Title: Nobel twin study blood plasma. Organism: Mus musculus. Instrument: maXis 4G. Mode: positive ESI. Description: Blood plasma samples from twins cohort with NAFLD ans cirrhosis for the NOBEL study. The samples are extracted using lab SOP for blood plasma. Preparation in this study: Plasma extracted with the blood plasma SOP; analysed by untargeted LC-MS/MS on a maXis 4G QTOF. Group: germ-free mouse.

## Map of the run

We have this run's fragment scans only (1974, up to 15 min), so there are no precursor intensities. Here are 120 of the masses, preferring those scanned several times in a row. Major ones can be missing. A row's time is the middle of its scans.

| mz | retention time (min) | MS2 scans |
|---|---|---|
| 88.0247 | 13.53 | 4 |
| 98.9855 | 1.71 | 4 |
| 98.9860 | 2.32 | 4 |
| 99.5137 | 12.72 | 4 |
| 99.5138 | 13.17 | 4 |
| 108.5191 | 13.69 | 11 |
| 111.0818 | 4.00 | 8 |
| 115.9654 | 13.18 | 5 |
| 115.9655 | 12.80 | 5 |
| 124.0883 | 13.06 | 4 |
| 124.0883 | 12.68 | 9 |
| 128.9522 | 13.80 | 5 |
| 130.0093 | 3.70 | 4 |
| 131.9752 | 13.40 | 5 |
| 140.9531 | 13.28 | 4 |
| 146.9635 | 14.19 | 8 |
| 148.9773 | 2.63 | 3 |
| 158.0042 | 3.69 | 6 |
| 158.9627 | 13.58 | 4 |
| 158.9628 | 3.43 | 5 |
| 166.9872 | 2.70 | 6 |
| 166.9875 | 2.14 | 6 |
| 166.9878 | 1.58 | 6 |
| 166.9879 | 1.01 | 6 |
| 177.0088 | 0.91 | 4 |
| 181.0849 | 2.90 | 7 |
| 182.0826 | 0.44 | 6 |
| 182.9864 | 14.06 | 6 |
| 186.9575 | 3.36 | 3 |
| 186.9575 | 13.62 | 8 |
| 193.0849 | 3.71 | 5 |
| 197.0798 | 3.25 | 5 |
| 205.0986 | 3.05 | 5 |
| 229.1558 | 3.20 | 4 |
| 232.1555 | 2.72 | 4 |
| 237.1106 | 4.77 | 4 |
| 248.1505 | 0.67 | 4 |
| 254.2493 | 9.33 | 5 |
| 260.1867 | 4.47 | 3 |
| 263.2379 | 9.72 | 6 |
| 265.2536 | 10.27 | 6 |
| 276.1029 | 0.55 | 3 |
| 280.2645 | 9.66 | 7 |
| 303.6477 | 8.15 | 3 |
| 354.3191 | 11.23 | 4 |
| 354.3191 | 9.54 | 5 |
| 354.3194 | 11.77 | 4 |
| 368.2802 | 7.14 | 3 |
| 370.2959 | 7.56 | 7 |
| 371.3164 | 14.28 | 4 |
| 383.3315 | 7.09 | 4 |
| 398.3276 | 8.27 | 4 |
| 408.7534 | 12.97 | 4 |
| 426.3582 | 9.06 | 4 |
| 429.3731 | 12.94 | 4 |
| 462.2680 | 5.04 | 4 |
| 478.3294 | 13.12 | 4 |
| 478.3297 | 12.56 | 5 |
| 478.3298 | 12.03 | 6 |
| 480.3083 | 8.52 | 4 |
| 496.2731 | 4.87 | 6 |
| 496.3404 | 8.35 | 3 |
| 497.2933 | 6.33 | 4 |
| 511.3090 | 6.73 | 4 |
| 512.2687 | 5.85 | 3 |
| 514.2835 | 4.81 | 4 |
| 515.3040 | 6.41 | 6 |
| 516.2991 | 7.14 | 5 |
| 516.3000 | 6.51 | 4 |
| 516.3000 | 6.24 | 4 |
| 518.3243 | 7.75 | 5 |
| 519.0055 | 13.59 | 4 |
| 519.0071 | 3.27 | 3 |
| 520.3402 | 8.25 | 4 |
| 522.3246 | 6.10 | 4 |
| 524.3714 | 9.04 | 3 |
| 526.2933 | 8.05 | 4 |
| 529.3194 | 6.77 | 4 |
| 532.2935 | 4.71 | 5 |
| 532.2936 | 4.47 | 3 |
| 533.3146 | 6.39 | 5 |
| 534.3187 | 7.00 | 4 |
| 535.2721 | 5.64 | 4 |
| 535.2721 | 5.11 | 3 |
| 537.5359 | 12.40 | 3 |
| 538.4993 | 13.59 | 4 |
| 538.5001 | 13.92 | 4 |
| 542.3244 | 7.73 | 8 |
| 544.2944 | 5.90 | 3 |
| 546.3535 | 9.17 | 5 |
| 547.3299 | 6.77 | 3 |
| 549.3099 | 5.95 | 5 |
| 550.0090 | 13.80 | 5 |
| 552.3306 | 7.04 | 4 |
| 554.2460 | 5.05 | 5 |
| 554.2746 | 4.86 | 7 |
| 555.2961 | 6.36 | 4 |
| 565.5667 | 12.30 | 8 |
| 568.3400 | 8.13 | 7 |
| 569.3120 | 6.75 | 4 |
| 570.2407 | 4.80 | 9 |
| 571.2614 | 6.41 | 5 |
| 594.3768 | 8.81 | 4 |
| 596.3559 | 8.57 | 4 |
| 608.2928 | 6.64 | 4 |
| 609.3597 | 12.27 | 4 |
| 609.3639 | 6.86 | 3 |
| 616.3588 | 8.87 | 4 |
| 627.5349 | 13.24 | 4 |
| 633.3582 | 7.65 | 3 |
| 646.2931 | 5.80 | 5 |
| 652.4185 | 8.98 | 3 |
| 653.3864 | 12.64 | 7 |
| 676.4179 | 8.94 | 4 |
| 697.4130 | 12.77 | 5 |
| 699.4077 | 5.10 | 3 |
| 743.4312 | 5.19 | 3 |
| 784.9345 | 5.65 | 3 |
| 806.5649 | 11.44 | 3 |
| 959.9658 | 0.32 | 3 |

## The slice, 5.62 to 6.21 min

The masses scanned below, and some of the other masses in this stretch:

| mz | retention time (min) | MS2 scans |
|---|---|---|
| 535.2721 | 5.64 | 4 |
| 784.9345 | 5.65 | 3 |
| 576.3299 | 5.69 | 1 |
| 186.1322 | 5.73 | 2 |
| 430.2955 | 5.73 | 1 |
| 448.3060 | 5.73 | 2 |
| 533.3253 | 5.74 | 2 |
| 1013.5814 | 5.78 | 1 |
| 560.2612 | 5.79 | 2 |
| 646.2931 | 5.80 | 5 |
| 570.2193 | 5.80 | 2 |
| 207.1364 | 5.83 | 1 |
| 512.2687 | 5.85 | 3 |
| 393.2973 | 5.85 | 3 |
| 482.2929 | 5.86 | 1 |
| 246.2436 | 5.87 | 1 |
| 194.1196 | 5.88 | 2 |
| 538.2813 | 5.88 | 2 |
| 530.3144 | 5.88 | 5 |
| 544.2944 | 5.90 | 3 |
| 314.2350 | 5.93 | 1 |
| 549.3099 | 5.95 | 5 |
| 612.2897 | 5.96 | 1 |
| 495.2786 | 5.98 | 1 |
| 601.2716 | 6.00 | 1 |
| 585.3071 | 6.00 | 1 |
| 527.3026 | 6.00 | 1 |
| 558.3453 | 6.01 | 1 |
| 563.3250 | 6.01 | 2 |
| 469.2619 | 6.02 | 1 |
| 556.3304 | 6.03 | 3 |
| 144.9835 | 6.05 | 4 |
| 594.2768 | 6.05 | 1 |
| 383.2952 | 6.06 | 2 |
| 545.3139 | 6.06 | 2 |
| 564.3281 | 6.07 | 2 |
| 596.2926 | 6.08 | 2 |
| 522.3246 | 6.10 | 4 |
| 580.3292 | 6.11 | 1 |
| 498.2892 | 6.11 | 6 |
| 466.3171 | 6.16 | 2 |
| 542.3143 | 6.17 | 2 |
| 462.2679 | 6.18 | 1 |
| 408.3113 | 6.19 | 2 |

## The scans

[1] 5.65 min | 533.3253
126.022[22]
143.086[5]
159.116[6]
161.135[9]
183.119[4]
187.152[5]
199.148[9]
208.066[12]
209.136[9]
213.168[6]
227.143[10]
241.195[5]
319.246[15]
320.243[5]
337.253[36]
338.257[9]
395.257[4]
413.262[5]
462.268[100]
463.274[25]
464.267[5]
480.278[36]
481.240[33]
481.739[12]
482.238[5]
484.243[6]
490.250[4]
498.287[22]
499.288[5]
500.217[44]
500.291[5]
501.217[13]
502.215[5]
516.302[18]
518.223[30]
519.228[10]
[M+NH4]+ of C26H45NO7S; probably Taurocholic acid, CC(CCC(=O)NCCS(=O)(=O)O)C1CCC2C3C(O)CC4CC(O)CCC4(C)C3CC(O)C12C or a near isomer. Confidence 0.81.
Fragment ions:
143.086 C11H11+
183.119 C14H15+
187.152 C11H23S+
199.148 C15H19+
208.066 C7H14NO4S+
209.136 C13H21S+
213.168 C13H25S+
241.195 C18H25+
319.246 C21H35S+
320.243 C20H34NS+
395.257 C21H35N2O5+
463.274 C23H43O7S+ loss of C3H6N2
480.278 C26H42NO5S+ loss of 2 H2O + NH3
516.302 C26H46NO7S+ loss of NH3
Candidates for C26H45NO7S [M+NH4]+, with the chance of each:
Taurocholic acid, CC(CCC(=O)NCCS(=O)(=O)O)C1CCC2C3C(O)CC4CC(O)CCC4(C)C3CC(O)C12C (0.42)
CC(CCC(=O)NCCS(=O)(=O)O)C1CCC2C3(O)CCC4CC(O)CCC4(C)C3CC(O)C12C (0.09)
CC(CCC(=O)NCCS(=O)(=O)O)C1CCC2C3C(O)CC4CC(O)CCC4(C)C3(O)CCC12C (0.05)
CC1CC(O)CC2CC(O)C3C(CC(O)C4(C)C(C(C)CCC(=O)NCCS(=O)(=O)O)CCC34)C12 (0.05)
CC(CCC(=O)NCCS(=O)(=O)O)C1C(O)CC2C3C(O)CC4CC(O)CCC4(C)C3CCC21C (0.04)
other (0.35)

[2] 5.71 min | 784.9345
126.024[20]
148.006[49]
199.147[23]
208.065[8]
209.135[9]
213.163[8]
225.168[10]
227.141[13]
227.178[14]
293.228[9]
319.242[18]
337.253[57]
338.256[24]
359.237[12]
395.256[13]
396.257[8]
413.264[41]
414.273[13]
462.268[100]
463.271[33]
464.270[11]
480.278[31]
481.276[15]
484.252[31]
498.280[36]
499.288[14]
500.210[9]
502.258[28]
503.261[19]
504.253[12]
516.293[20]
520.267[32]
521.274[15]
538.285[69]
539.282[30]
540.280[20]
No annotation.

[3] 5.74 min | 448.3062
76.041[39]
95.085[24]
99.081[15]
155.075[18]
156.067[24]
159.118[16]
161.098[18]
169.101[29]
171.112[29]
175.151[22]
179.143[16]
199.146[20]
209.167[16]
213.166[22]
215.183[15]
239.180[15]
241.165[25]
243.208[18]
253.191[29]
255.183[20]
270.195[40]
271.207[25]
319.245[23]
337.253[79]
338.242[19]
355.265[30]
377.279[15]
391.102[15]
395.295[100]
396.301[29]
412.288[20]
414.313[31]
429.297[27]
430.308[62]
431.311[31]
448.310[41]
Best ion formula, uncertain: C26H42NO5+.

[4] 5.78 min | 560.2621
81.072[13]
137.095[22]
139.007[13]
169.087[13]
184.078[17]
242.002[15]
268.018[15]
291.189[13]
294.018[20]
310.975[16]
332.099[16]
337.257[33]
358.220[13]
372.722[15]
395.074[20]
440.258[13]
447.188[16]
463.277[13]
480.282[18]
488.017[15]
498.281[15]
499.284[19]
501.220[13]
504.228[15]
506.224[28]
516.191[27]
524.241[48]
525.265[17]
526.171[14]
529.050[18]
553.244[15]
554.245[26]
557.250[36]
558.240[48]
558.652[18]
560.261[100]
Comes out with scan 1, and the two masses fit one molecule, C26H45NO7S, as [M+NH4]+ there and [M+2Na-H]+ here. Going by this scan only: No annotation.

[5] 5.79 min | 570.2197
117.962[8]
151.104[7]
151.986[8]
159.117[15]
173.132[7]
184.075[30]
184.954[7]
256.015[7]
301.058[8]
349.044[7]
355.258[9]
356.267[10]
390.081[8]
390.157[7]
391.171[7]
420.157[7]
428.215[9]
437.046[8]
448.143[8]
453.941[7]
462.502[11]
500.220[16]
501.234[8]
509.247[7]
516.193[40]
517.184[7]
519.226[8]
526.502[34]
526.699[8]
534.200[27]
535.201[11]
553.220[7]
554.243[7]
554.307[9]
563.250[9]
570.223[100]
Mass differences fit 2 H2O to 534.200, 3 H2O to 516.193, C6H12O6 to 390.157.

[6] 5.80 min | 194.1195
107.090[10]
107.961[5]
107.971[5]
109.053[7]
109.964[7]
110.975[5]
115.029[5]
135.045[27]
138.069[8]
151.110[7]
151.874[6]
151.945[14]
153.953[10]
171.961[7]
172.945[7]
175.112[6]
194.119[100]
Likely inorganic or metal-containing ion. This scan alone may not settle the call. Confidence 0.77.

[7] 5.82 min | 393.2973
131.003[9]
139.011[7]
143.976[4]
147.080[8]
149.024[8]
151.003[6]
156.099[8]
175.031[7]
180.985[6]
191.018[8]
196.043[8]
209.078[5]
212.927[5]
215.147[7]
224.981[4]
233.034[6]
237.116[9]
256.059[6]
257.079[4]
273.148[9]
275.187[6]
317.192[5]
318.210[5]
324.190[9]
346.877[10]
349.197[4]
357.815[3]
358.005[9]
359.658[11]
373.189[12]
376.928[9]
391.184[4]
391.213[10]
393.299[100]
Best ion formula, uncertain: C22H42NaO4+. Another ion of the same compound would help confirm this.

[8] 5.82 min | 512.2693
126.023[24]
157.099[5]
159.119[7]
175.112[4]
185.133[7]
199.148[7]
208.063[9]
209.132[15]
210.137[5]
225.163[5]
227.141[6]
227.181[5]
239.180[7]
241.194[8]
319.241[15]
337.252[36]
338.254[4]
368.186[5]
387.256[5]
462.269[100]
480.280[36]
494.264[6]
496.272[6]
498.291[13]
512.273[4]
Best ion formula, uncertain: C26H42NO7S+. This scan alone may not settle the call.

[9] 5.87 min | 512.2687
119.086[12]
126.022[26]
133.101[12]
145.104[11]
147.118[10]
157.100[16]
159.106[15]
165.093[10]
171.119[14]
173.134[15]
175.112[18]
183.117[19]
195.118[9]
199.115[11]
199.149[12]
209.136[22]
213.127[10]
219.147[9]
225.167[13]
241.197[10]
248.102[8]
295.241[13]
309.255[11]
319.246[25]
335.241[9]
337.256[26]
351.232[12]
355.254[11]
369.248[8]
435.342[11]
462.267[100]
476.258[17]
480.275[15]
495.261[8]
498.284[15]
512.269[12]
Ion formula C26H42NO7S+; adduct and structure open.

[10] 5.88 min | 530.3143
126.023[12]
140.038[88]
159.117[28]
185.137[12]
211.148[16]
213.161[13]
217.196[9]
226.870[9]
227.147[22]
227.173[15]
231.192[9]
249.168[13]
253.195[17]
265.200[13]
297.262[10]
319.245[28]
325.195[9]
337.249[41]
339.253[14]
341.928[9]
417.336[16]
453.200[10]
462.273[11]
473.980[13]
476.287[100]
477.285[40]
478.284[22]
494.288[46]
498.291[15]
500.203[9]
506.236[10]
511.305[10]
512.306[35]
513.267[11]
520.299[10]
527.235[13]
Likely formula C27H47NO7S ([M+H]+, ion C27H48NO7S+). Confidence 0.83.
Fragment ions:
126.023 C2H8NO3S+
140.038 C3H10NO3S+
159.117 C12H15+
185.137 C11H21S+
211.148 C16H19+
217.196 C16H25+
227.147 C13H23OS+
249.168 C16H25S+
253.195 C19H25+
265.200 C17H29S+
297.262 C19H37S+
319.245 C24H31+
462.273 C26H40NO4S+
476.287 C27H42NO4S+ loss of 3 H2O
478.284 C23H44NO7S+ loss of C4H4
498.291 C26H44NO6S+ loss of CH4O
512.306 C27H46NO6S+ loss of H2O
Candidates for C27H47NO7S [M+H]+, with the chance of each:
CC(CCC(=O)N(C)CCS(=O)(=O)O)C1CCC2C3C(O)CC4CC(O)CCC4(C)C3CC(O)C12C (0.21)
CC(CCC(=O)NCC(C)S(=O)(=O)O)C1CCC2C3C(O)CC4CC(O)CCC4(C)C3CC(O)C12C (0.06)
CC(CS(=O)(=O)O)NC(=O)CCC(C)C1CCC2C3C(O)CC4CC(O)CCC4(C)C3CC(O)C12C (0.03)
other (0.70)

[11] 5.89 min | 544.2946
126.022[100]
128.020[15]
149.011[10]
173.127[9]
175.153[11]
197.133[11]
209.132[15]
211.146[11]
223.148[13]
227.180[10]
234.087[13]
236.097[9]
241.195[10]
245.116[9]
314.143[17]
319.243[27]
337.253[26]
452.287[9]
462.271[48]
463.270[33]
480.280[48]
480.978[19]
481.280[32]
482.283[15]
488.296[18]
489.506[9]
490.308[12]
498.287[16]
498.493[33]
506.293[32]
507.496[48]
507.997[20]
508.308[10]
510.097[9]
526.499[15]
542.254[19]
Best ion formula, uncertain: C27H46NO8S+. Confidence 0.83.
Fragment ions:
126.022 C2H8NO3S+
128.020 CH6NO6+
175.153 C10H23S+
197.133 C15H17+
209.132 C16H17+
227.180 C17H23+
236.097 C9H18NO4S+
314.143 C15H24NO4S+
319.243 C24H31+
337.253 C24H33O+
452.287 C25H42NO4S+ loss of C2H4O4
462.271 C26H40NO4S+
463.270 C26H39O7+
480.280 C26H42NO5S+ loss of CH2O2 + H2O
481.280 C26H41O8+ loss of CH5NS

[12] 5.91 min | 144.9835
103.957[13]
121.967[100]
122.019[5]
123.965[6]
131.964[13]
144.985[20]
Reads as chromium adduct ion (CrC2H7NO3+). This scan alone may not settle the call. Confidence 0.82.

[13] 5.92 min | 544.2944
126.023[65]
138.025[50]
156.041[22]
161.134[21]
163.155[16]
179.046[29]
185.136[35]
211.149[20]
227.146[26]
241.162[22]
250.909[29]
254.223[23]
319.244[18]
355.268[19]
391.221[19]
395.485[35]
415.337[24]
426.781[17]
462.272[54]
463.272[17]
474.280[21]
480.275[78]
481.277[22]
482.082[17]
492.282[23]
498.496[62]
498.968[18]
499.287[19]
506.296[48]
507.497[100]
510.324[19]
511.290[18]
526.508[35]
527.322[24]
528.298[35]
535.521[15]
Ion formula C27H46NO8S+; adduct and structure open. This scan alone may not settle the call.

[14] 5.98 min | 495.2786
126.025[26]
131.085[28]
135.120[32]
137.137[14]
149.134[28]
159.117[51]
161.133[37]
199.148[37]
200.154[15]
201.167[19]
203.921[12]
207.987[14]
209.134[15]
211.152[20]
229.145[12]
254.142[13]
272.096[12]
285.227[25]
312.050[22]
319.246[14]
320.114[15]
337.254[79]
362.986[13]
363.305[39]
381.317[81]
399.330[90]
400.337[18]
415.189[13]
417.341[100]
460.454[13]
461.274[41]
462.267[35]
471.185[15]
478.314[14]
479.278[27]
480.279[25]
Low-mass fragments fit 161.133 C12H17+, 159.117 C12H15+, 149.134 C11H17+.

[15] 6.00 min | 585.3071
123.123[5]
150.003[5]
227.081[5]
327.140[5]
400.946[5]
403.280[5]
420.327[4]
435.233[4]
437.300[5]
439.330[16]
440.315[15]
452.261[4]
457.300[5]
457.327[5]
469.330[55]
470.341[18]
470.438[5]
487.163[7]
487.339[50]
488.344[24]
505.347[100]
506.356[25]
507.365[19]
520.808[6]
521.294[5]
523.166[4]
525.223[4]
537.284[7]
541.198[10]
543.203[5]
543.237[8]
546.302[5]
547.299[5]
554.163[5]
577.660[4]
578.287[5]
Ion formula C28H50NaO9S+; adduct and structure open.

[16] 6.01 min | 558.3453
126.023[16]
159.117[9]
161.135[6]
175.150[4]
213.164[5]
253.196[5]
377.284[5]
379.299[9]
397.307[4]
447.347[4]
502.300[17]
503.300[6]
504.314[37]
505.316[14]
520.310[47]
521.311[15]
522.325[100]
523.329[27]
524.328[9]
Likely formula C29H51NO7S ([M+H]+, ion C29H52NO7S+). Confidence 0.98. Class: Steroids and steroid derivatives.
Fragment ions:
126.023 C2H8NO3S+
159.117 C12H15+
175.150 C13H19+
253.196 C19H25+
377.284 C27H37O+
522.325 C29H48NO5S+ loss of 2 H2O

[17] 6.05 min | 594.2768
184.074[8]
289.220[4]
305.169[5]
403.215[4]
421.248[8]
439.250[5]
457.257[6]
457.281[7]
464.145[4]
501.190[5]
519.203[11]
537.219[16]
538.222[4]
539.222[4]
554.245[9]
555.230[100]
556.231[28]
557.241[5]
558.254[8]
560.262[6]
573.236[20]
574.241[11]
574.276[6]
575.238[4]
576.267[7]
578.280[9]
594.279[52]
Formula C29H33F2N9O3 ([M+H]+), rings plus double bonds: 17. No structure assigned.
Fragment ions:
501.190 C27H23F2N6O2+
537.219 C26H27F2N8O3+ loss of C3H7N
554.245 C26H30F2N9O3+ loss of C3H4
576.267 C29H32F2N9O2+ loss of H2O
594.279 C29H34F2N9O3+ precursor

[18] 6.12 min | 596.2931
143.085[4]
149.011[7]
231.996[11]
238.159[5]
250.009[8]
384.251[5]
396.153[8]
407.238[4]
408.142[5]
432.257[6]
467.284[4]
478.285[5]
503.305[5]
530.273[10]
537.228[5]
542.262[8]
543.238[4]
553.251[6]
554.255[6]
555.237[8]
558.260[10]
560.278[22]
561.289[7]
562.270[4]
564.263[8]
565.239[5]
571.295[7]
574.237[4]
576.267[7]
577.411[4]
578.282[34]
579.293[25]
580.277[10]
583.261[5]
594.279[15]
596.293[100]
Best formula C30H39FN7O3P as [M+H]+; not identified further.
Fragment ions:
143.085 C11H11+
250.009 C11H6FNO3P+
553.251 C28H35FN6O3P+ loss of C2H5N
562.270 C29H37N7O3P+ loss of CH3F
580.277 C30H38FN6O3P+•
596.293 C30H40FN7O3P+ precursor

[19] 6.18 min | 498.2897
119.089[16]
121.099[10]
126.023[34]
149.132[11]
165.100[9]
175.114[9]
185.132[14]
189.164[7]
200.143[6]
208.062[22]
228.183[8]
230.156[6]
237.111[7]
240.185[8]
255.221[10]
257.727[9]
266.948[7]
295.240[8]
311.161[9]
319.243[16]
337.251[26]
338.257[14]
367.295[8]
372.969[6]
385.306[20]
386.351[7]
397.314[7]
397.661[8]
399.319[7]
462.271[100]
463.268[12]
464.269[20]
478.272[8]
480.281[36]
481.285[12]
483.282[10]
Ion formula C26H44NO6S+; adduct and structure open. Confidence 1.00. Class: Steroids and steroid derivatives.
Fragment ions:
119.089 C6H15S+
126.023 C2H8NO3S+
175.114 C12H15O+
189.164 C14H21+
208.062 C10H10NO4+
230.156 C15H20NO+
319.243 C24H31+
338.257 C16H36NO6+
462.271 C26H40NO4S+ loss of 2 H2O
480.281 C26H42NO5S+ loss of H2O

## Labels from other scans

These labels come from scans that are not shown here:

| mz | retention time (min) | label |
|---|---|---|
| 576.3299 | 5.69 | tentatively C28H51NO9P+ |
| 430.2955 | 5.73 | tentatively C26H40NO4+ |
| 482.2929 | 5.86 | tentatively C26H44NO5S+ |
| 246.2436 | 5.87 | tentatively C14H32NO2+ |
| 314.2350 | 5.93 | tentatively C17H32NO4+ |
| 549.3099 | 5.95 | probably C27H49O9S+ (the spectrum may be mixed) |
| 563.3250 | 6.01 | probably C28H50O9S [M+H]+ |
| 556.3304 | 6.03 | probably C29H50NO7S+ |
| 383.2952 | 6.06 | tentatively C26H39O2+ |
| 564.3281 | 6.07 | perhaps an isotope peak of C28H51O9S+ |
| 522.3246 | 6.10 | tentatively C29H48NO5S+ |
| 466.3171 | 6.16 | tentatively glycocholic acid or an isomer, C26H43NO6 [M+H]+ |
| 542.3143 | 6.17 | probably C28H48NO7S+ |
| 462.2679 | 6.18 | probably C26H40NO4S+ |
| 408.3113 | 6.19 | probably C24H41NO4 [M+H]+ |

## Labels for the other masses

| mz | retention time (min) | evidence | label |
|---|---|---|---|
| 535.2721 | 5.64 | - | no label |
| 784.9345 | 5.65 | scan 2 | no label |
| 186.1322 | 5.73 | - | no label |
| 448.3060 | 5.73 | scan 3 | tentatively C26H42NO5+ |
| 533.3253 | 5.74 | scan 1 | likely Taurocholic acid or an isomer, C26H45NO7S [M+NH4]+ |
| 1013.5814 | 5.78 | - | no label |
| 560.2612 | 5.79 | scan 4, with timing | probably [M+2Na-H]+ of the molecule that gives 533.3253 (likely Taurocholic acid or an isomer) |
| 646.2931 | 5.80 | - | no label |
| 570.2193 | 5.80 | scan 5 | no label |
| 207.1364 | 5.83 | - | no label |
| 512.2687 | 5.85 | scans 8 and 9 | tentatively C26H42NO7S+ |
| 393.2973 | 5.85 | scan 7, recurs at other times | tentatively C22H42NaO4+ (perhaps background, or a peak's tail) |
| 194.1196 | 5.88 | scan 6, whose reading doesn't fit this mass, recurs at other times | no label (perhaps background, or a peak's tail) |
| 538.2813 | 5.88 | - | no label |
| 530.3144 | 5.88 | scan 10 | probably C27H47NO7S [M+H]+ |
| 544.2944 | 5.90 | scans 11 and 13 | tentatively C27H46NO8S+ |
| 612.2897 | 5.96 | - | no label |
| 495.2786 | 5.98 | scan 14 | no label |
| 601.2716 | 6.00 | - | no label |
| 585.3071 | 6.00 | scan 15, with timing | probably [M+Na]+ of the molecule that gives 563.3250 (C28H50O9S) |
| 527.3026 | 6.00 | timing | probably [M+H-2H2O]+ of the molecule that gives 563.3250 (C28H50O9S) |
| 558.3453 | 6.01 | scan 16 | probably C29H51NO7S [M+H]+ |
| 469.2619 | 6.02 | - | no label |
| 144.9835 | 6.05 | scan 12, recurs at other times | probably a chromium adduct ion (perhaps background, or a peak's tail) |
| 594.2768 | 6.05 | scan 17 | probably C29H33F2N9O3 [M+H]+ |
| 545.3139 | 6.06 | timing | probably [M+H-H2O]+ of the molecule that gives 563.3250 (C28H50O9S) |
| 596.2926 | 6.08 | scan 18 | probably C30H39FN7O3P [M+H]+ |
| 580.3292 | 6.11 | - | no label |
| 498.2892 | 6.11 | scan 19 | C26H44NO6S+ |

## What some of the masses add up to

- At 5.74 min, 2 masses probably come from one molecule, likely Taurocholic acid or an isomer (C26H45NO7S): 533.3253 [M+NH4]+ and 560.2612 [M+2Na-H]+.
- At 6.01 min, 4 masses probably come from one molecule, C28H50O9S: 563.3250 [M+H]+, 585.3071 [M+Na]+, 545.3139 [M+H-H2O]+ and 527.3026 [M+H-2H2O]+.